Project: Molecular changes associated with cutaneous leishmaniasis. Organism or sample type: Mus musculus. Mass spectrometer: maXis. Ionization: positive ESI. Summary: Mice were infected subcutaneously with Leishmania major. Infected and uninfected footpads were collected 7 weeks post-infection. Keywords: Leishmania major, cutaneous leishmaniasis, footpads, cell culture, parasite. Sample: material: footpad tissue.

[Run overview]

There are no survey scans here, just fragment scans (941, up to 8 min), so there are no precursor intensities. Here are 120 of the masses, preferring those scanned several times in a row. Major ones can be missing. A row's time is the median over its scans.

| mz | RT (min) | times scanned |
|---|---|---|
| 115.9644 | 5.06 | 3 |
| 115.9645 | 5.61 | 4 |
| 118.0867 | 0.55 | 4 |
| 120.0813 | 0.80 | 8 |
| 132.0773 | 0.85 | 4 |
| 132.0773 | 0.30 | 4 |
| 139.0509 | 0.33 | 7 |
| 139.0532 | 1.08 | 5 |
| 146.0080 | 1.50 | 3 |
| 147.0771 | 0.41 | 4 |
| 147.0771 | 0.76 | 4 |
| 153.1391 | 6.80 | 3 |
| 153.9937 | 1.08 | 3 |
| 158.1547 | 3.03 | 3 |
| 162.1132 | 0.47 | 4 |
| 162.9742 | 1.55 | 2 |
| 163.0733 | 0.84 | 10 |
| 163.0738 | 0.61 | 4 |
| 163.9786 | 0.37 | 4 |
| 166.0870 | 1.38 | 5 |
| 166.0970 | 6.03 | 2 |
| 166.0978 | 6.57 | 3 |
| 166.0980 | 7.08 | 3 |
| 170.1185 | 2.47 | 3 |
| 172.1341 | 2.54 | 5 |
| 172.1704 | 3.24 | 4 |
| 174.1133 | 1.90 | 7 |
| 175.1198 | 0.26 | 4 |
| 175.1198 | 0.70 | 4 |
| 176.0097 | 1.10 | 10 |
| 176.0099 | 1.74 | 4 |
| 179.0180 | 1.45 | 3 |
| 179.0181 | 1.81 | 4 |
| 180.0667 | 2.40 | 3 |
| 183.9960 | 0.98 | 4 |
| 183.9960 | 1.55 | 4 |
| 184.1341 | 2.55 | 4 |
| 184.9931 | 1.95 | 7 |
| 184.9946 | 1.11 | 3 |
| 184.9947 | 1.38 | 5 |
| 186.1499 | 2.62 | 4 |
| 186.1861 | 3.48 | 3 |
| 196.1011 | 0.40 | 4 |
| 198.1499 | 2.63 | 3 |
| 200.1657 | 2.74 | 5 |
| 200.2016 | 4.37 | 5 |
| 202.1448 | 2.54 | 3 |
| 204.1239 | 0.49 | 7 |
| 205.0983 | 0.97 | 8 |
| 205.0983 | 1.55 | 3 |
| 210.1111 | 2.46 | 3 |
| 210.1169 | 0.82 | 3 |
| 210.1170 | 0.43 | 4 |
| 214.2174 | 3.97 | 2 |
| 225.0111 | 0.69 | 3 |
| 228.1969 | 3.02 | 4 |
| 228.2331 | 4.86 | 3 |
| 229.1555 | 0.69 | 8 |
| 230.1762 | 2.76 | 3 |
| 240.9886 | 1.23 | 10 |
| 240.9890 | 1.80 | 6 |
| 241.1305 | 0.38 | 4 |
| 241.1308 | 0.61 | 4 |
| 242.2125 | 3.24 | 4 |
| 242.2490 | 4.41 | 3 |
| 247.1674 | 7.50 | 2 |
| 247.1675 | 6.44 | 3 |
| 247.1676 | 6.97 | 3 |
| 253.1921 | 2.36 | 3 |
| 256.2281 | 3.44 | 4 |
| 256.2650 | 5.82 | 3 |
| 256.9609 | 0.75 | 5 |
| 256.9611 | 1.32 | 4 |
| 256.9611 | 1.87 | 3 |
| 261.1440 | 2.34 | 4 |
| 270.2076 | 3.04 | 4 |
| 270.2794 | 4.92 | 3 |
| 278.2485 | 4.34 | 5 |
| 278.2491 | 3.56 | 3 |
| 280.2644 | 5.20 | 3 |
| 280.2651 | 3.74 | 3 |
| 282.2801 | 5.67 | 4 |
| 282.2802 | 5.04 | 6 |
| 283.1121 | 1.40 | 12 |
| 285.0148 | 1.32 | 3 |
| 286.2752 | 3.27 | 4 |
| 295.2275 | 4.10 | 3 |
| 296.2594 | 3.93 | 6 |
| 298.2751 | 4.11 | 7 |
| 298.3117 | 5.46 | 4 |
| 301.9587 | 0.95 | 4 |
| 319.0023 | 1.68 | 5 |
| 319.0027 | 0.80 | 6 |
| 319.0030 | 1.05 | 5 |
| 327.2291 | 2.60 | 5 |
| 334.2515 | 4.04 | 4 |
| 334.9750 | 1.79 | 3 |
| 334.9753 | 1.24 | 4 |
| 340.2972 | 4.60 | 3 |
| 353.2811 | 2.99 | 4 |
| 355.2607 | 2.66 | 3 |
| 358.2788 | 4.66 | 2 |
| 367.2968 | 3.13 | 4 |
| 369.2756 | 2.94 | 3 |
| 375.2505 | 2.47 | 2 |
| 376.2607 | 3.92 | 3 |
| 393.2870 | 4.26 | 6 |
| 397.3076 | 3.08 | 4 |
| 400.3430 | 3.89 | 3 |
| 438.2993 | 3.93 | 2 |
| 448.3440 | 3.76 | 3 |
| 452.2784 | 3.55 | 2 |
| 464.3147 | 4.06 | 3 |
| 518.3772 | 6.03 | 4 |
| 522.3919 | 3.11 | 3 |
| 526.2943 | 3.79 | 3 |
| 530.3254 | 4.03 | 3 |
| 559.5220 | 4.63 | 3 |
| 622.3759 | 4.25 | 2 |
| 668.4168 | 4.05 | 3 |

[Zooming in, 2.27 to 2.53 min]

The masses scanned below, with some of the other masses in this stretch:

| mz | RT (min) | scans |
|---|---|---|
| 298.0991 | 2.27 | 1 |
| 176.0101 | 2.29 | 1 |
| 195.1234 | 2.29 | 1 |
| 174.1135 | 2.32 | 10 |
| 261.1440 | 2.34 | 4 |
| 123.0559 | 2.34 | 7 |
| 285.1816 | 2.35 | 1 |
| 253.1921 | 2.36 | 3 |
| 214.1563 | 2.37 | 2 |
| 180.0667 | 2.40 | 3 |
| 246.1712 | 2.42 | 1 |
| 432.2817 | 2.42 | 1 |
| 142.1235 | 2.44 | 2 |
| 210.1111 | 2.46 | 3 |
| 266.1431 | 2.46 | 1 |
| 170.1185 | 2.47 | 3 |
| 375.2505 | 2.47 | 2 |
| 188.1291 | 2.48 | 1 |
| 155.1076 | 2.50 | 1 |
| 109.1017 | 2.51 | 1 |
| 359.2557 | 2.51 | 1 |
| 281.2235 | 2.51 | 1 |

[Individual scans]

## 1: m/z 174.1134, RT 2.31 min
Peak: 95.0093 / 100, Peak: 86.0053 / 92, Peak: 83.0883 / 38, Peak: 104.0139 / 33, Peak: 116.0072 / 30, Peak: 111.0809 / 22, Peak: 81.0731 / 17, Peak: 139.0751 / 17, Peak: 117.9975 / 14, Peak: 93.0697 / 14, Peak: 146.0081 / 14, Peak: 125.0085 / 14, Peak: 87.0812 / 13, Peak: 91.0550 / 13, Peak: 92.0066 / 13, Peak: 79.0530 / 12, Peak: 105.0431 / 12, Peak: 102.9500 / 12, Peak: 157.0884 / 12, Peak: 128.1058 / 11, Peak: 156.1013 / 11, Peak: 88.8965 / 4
Likely formula C8H12O3 ([M+NH4]+, ion C8H16NO3+). Some main peaks are unassigned, so the spectrum may be mixed.

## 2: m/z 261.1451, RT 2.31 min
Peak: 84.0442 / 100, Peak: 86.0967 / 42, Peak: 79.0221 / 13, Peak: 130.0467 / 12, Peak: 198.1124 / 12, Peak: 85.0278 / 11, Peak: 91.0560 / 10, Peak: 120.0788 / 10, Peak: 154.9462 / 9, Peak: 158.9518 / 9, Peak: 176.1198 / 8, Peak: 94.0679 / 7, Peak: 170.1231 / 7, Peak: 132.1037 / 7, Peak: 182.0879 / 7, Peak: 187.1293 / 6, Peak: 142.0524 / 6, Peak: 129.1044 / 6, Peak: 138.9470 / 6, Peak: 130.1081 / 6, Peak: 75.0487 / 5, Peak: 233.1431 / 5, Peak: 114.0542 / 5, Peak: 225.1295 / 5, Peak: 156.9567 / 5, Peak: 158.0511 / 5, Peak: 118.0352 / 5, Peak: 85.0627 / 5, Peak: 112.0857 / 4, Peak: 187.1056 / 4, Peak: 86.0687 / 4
[M+H]+ of C11H20N2O5; a weak lead is gamma-Glutamylleucine, CC(C)CC(NC(=O)CCC(N)C(=O)O)C(=O)O or something close to it. Estimated probability 0.58.
Peak formulas, by exact mass:
- 84.0442 C4H6NO+
- 85.0278 C4H5O2+
- 86.0967 C5H12N+
- 91.0560 C7H7+
- 114.0542 C5H8NO2+
- 129.1044 C6H13N2O+
- 132.1037 C6H14NO2+
- 198.1124 C10H16NO3+ (CH5NO2 lost)
Chance of each structure for C11H20N2O5 [M+H]+:
- 0.42 gamma-Glutamylleucine, CC(C)CC(NC(=O)CCC(N)C(=O)O)C(=O)O
- 0.20 gamma-Glu-Ile, CCC(C)C(NC(=O)CCC(N)C(=O)O)C(=O)O
- 0.07 Glu-Leu, CC(C)CC(NC(=O)C(N)CCC(=O)O)C(=O)O
- 0.31 something else

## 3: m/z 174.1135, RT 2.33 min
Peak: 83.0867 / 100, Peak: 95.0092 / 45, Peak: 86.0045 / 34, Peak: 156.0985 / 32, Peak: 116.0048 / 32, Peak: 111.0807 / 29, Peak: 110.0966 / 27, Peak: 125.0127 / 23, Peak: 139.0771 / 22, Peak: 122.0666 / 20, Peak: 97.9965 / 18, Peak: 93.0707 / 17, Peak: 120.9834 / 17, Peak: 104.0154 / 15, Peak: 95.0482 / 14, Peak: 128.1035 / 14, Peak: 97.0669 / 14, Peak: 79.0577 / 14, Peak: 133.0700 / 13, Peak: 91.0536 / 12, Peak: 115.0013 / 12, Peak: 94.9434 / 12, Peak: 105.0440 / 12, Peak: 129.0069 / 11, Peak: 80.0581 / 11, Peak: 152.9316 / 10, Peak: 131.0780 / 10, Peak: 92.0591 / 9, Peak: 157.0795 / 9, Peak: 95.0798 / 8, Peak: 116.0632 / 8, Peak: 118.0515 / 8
Likely formula C8H15NO3 ([M+H]+, ion C8H16NO3+). Some main peaks are unassigned, so the spectrum may be mixed.

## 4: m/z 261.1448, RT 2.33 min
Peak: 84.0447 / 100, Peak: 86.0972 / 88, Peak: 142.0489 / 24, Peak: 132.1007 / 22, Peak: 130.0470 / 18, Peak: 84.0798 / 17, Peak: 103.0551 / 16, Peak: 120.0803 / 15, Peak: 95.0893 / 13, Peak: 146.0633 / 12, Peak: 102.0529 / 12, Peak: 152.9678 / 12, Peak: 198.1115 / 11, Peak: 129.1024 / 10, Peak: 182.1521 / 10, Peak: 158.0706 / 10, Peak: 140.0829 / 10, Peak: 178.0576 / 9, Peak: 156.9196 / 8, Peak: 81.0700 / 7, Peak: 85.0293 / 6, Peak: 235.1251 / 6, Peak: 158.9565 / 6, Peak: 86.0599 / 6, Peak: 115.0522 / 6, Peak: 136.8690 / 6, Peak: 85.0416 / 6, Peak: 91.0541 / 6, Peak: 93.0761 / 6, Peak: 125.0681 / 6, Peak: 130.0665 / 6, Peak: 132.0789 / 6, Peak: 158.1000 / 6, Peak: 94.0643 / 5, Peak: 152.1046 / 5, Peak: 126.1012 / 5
[M+H]+ of C11H20N2O5; probably gamma-Glutamylleucine, CC(C)CC(NC(=O)CCC(N)C(=O)O)C(=O)O or a near isomer. Estimated probability 0.73. Likely class: Carboxylic acids and derivatives.
Peak formulas, by exact mass:
- 81.0700 C6H9+
- 84.0447 C4H6NO+
- 84.0798 C5H10N+
- 85.0293 C4H5O2+
- 85.0416 C3H5N2O+
- 86.0599 C4H8NO+
- 86.0972 C5H12N+
- 91.0541 C7H7+
- 94.0643 C6H8N+
- 103.0551 C8H7+
- 115.0522 C4H7N2O2+
- 120.0803 C8H10N+
- 129.1024 C6H13N2O+
- 130.0665 C9H8N+
- 132.1007 C6H14NO2+
- 142.0489 C6H8NO3+
- 198.1115 C10H16NO3+ (CH5NO2 lost)
Chance of each structure for C11H20N2O5 [M+H]+:
- 0.29 gamma-Glutamylleucine, CC(C)CC(NC(=O)CCC(N)C(=O)O)C(=O)O
- 0.09 gamma-Glu-Ile, CCC(C)C(NC(=O)CCC(N)C(=O)O)C(=O)O
- 0.62 something else

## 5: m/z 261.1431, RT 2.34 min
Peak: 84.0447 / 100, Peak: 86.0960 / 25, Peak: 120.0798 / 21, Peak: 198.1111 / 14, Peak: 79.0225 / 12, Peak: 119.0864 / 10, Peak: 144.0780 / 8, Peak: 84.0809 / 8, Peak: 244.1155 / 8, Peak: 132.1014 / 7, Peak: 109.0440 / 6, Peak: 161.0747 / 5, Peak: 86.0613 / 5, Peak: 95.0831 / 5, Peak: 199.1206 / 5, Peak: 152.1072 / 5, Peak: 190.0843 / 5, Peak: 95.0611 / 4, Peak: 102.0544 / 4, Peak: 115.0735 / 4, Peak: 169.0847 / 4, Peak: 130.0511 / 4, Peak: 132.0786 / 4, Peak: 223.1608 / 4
Likely formula C11H20N2O5 ([M+H]+, ion C11H21N2O5+). Estimated probability 0.83.
Peak formulas, by exact mass:
- 84.0447 C4H6NO+
- 84.0809 C5H10N+
- 86.0613 C4H8NO+
- 86.0960 C5H12N+
- 95.0611 C5H7N2+
- 102.0544 C4H8NO2+
- 119.0864 C9H11+
- 120.0798 C8H10N+
- 130.0511 C5H8NO3+
- 132.1014 C6H14NO2+
- 152.1072 C9H14NO+
- 169.0847 C9H13O3+ (C2H8N2O2 lost)
- 198.1111 C10H16NO3+ (CH5NO2 lost)
- 244.1155 C11H18NO5+ (NH3 lost)
Chance of each structure for C11H20N2O5 [M+H]+:
- 0.43 gamma-Glutamylleucine, CC(C)CC(NC(=O)CCC(N)C(=O)O)C(=O)O
- 0.11 gamma-Glu-Ile, CCC(C)C(NC(=O)CCC(N)C(=O)O)C(=O)O
- 0.07 Glu-Leu, CC(C)CC(NC(=O)C(N)CCC(=O)O)C(=O)O
- 0.03 2-[[(4S)-4-amino-4-carboxybutanoyl]amino]hexanoic acid, CCCCC(NC(=O)CCC(N)C(=O)O)C(=O)O
- 0.36 something else

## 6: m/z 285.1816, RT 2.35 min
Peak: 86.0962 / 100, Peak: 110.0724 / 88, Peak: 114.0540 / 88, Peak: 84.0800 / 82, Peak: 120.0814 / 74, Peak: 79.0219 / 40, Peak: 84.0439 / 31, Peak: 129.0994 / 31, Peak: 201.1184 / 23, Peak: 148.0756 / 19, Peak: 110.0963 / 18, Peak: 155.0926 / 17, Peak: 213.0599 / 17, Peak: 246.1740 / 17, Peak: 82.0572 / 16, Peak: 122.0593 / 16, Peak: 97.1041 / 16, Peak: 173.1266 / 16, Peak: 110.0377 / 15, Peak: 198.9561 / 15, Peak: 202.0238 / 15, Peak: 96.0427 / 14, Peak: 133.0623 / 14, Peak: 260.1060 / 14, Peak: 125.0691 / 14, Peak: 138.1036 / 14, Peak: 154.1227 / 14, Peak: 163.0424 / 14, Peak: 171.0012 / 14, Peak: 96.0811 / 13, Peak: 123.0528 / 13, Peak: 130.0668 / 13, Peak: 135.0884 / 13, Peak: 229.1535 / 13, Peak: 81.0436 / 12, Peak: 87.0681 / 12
Low-mass fragments fit 86.0962 C5H12N+, 84.0800 C5H10N+. Possible markers: 86.0962 (leucine or isoleucine immonium), 84.0800 (lysine or pipecolate immonium). Tentative formulas, best first: C14H25N2O4+ 0.23. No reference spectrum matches.

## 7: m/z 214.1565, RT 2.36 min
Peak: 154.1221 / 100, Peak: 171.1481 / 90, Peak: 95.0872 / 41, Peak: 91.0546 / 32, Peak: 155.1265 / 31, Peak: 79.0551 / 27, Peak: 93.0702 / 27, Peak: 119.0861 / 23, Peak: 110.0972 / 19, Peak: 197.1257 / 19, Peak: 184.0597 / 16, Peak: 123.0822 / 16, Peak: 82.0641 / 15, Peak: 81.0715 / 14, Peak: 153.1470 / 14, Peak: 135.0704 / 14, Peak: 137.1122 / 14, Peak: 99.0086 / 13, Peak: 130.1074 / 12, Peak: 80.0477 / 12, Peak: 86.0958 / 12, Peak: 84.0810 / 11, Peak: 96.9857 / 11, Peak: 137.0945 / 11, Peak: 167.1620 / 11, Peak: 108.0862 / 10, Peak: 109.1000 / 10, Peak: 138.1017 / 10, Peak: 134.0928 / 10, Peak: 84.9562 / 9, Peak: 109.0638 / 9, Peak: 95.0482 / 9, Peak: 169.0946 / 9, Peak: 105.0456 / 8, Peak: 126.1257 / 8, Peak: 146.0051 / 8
Best ion formula, uncertain: C10H20N3O2+. The call may need more than this one scan. Estimated probability 0.58.
Peak formulas, by exact mass:
- 79.0551 C6H7+
- 81.0715 C6H9+
- 82.0641 C5H8N+
- 84.0810 C5H10N+
- 86.0958 C5H12N+
- 91.0546 C7H7+
- 93.0702 C7H9+
- 95.0482 C6H7O+
- 95.0872 C7H11+
- 105.0456 C6H5N2+
- 109.1000 C8H13+
- 110.0972 C7H12N+
- 119.0861 C9H11+
- 123.0822 C8H11O+ (C2H9N3O lost)
- 134.0928 C4H12N3O2+ (C6H8 lost)
- 138.1017 C7H12N3+ (C3H8O2 lost)
- 154.1221 C9H16NO+ (CH4N2O lost)
- 171.1481 C9H19N2O+ (HNCO lost)

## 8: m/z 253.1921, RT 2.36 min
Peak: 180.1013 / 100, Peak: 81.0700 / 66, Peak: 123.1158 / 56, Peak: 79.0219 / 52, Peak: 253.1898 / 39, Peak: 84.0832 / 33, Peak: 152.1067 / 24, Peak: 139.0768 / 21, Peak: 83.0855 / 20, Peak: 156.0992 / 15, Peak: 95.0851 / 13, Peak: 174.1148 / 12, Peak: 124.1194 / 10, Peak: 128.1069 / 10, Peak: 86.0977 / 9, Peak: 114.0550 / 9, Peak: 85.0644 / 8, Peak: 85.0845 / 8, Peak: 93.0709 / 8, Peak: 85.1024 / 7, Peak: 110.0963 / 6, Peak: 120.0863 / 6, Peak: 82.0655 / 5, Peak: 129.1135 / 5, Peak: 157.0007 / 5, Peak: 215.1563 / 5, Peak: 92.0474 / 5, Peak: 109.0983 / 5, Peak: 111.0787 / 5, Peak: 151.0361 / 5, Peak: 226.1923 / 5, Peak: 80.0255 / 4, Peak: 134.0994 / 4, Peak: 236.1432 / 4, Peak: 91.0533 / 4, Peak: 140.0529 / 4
Best ion formula, uncertain: C14H25N2O2+. Estimated probability 0.51.
Peak formulas, by exact mass:
- 81.0700 C6H9+
- 82.0655 C5H8N+
- 83.0855 C6H11+
- 85.0644 C5H9O+
- 85.1024 C6H13+
- 86.0977 C5H12N+
- 91.0533 C7H7+
- 93.0709 C7H9+
- 95.0851 C7H11+
- 110.0963 C7H12N+
- 111.0787 C7H11O+
- 114.0550 C5H8NO2+
- 123.1158 C9H15+
- 128.1069 C7H14NO+
- 139.0768 C8H11O2+
- 152.1067 C9H14NO+
- 180.1013 C10H14NO2+ (C4H11N lost)
- 253.1898 C14H25N2O2+ precursor

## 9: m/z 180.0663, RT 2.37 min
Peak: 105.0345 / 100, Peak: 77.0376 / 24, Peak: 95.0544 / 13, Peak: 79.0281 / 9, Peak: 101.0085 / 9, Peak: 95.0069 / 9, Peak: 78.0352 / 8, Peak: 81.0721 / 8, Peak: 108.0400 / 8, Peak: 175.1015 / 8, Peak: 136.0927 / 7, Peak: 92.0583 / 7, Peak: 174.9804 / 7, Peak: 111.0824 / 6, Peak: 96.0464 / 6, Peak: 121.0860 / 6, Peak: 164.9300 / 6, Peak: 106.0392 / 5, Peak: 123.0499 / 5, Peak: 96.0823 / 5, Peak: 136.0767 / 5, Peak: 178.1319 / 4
Composition C9H10NO3+; not identified further. Estimated probability 0.95.
Peak formulas, by exact mass:
- 77.0376 C6H5+
- 78.0352 C5H4N+
- 96.0464 C5H6NO+ (C4H4O2 lost)
- 96.0823 C6H10N+ (C3O3 lost)
- 105.0345 C7H5O+ (C2H5NO2 lost)
- 136.0767 C8H10NO+ (CO2 lost)

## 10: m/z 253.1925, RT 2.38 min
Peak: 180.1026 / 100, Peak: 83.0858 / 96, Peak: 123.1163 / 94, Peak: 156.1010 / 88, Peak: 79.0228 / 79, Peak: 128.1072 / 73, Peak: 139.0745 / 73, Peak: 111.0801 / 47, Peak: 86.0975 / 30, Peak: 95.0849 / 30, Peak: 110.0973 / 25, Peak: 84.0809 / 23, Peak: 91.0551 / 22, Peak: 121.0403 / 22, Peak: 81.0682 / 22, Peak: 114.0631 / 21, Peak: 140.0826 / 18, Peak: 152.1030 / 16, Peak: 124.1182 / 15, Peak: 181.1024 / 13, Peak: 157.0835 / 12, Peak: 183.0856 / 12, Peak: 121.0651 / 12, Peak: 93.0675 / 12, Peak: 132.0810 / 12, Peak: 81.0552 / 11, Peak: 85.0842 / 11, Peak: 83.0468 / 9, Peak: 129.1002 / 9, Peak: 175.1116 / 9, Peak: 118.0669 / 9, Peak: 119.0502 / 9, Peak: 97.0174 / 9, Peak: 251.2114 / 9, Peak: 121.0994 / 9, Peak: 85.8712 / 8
Best ion formula, uncertain: C14H25N2O2+. Estimated probability 0.53.
Peak formulas, by exact mass:
- 81.0682 C6H9+
- 83.0858 C6H11+
- 84.0809 C5H10N+
- 86.0975 C5H12N+
- 91.0551 C7H7+
- 93.0675 C2H9N2O2+
- 95.0849 C7H11+
- 110.0973 C7H12N+
- 111.0801 C7H11O+
- 118.0669 C8H8N+
- 119.0502 C8H7O+
- 121.0403 C6H5N2O+
- 121.0651 C8H9O+
- 123.1163 C9H15+
- 128.1072 C7H14NO+
- 132.0810 C9H10N+
- 139.0745 C8H11O2+
- 156.1010 C8H14NO2+ (C6H11N lost)
- 175.1116 C12H15O+
- 180.1026 C10H14NO2+ (C4H11N lost)

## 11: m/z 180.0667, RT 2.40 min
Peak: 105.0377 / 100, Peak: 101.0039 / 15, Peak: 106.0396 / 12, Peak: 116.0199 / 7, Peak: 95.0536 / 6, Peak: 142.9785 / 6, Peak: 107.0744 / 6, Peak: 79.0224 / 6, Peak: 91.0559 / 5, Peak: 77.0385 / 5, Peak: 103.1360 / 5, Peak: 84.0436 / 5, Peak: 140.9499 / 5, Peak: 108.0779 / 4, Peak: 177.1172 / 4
Composition C9H10NO3+; not identified further. This scan alone may not settle the call. Some main peaks are unassigned, so the spectrum may be mixed.

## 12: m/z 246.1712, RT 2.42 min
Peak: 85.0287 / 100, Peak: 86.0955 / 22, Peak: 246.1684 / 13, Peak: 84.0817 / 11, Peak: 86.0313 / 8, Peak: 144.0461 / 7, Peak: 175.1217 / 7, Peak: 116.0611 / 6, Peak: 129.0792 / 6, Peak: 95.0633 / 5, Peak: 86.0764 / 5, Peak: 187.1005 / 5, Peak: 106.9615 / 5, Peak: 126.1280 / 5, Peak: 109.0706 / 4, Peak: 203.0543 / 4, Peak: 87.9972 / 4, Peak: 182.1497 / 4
Composition C12H24NO4+; not identified further. Estimated probability 0.95.
Peak formulas, by exact mass:
- 84.0817 C5H10N+
- 85.0287 C4H5O2+
- 86.0955 C5H12N+
- 126.1280 C8H16N+
- 246.1684 C12H24NO4+ precursor

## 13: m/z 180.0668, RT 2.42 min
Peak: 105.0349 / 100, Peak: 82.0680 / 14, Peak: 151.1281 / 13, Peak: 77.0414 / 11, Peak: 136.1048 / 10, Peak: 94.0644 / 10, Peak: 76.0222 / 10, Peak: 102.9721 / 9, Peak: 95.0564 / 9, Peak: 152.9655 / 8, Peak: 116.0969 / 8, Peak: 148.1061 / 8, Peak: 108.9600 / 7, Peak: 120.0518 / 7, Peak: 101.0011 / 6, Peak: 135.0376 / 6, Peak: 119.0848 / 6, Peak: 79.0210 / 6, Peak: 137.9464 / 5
Composition C9H10NO3+; not identified further. This scan alone may not settle the call. Estimated probability 0.98.
Peak formulas, by exact mass:
- 94.0644 C6H8N+ (C3H2O3 lost)
- 105.0349 C7H5O+ (C2H5NO2 lost)

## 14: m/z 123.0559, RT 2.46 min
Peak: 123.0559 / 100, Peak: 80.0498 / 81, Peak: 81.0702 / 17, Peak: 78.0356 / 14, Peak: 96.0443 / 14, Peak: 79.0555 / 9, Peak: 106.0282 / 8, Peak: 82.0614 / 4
Likely Nicotinamide, NC(=O)c1cccnc1 (C6H6N2O, [M+H]+). This scan alone may not settle the call. Estimated probability 0.85.
Peak formulas, by exact mass:
- 78.0356 C5H4N+ (CH3NO lost)
- 80.0498 C5H6N+ (HNCO lost)
- 96.0443 C5H6NO+ (HCN lost)
- 106.0282 C6H4NO+ (NH3 lost)
- 123.0559 C6H7N2O+ precursor
Chance of each structure for C6H6N2O [M+H]+:
- 0.85 Nicotinamide, NC(=O)c1cccnc1
- 0.15 something else

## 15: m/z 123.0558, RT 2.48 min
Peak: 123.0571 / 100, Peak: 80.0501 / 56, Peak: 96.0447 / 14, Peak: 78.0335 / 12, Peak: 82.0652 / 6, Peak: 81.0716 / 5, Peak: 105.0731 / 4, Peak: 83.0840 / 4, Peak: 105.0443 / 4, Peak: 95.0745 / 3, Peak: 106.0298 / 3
Likely Nicotinamide, NC(=O)c1cccnc1 (C6H6N2O, [M+H]+). Estimated probability 0.87.
Peak formulas, by exact mass:
- 78.0335 C5H4N+ (CH3NO lost)
- 80.0501 C5H6N+ (HNCO lost)
- 96.0447 C5H6NO+ (HCN lost)
- 105.0443 C6H5N2+ (H2O lost)
- 106.0298 C6H4NO+ (NH3 lost)
- 123.0571 C6H7N2O+ precursor
Chance of each structure for C6H6N2O [M+H]+:
- 0.87 Nicotinamide, NC(=O)c1cccnc1
- 0.13 something else

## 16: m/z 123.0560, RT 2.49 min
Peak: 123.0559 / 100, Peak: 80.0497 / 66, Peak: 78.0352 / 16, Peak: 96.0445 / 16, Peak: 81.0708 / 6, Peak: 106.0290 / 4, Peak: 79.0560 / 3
Likely Nicotinamide, NC(=O)c1cccnc1 (C6H6N2O, [M+H]+). Estimated probability 0.89.
Peak formulas, by exact mass:
- 78.0352 C5H4N+ (CH3NO lost)
- 80.0497 C5H6N+ (HNCO lost)
- 96.0445 C5H6NO+ (HCN lost)
- 106.0290 C6H4NO+ (NH3 lost)
- 123.0559 C6H7N2O+ precursor
Chance of each structure for C6H6N2O [M+H]+:
- 0.89 Nicotinamide, NC(=O)c1cccnc1
- 0.11 something else

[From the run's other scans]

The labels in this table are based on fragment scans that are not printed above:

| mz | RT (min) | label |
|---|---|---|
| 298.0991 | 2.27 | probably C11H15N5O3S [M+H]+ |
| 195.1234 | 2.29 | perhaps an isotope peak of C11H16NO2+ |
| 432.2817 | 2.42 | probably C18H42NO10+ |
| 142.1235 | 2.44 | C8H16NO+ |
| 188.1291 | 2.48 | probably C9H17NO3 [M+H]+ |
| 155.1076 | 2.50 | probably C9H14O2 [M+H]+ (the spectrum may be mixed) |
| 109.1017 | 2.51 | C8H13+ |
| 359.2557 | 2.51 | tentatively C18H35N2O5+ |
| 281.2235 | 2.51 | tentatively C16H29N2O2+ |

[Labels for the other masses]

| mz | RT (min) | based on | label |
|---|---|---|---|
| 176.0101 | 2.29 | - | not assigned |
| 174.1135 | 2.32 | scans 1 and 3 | probably C8H12O3 [M+NH4]+ (the spectrum may be mixed) |
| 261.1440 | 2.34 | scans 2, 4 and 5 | likely gamma-Glutamylleucine or an isomer, C11H20N2O5 [M+H]+ |
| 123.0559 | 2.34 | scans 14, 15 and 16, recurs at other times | likely Nicotinamide, C6H6N2O [M+H]+ (perhaps background, or a peak's tail) |
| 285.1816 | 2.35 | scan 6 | not assigned |
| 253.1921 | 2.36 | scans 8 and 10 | tentatively C14H25N2O2+ |
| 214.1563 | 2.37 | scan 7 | tentatively C10H20N3O2+ |
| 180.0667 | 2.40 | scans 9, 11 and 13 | C9H10NO3+ |
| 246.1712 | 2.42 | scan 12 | C12H24NO4+ |
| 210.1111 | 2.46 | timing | probably [M+Na]+ of the molecule that gives 188.1291 (C9H17NO3) |
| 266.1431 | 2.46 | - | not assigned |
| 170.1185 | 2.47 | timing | probably [M+H-H2O]+ of the molecule that gives 188.1291 (C9H17NO3) |
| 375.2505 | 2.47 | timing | probably [2M+H]+ of the molecule that gives 188.1291 (C9H17NO3) |

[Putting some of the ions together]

- At 2.48 min, 4 masses probably come from one molecule, C9H17NO3: 188.1291 [M+H]+, 210.1111 [M+Na]+, 170.1185 [M+H-H2O]+ and 375.2505 [2M+H]+.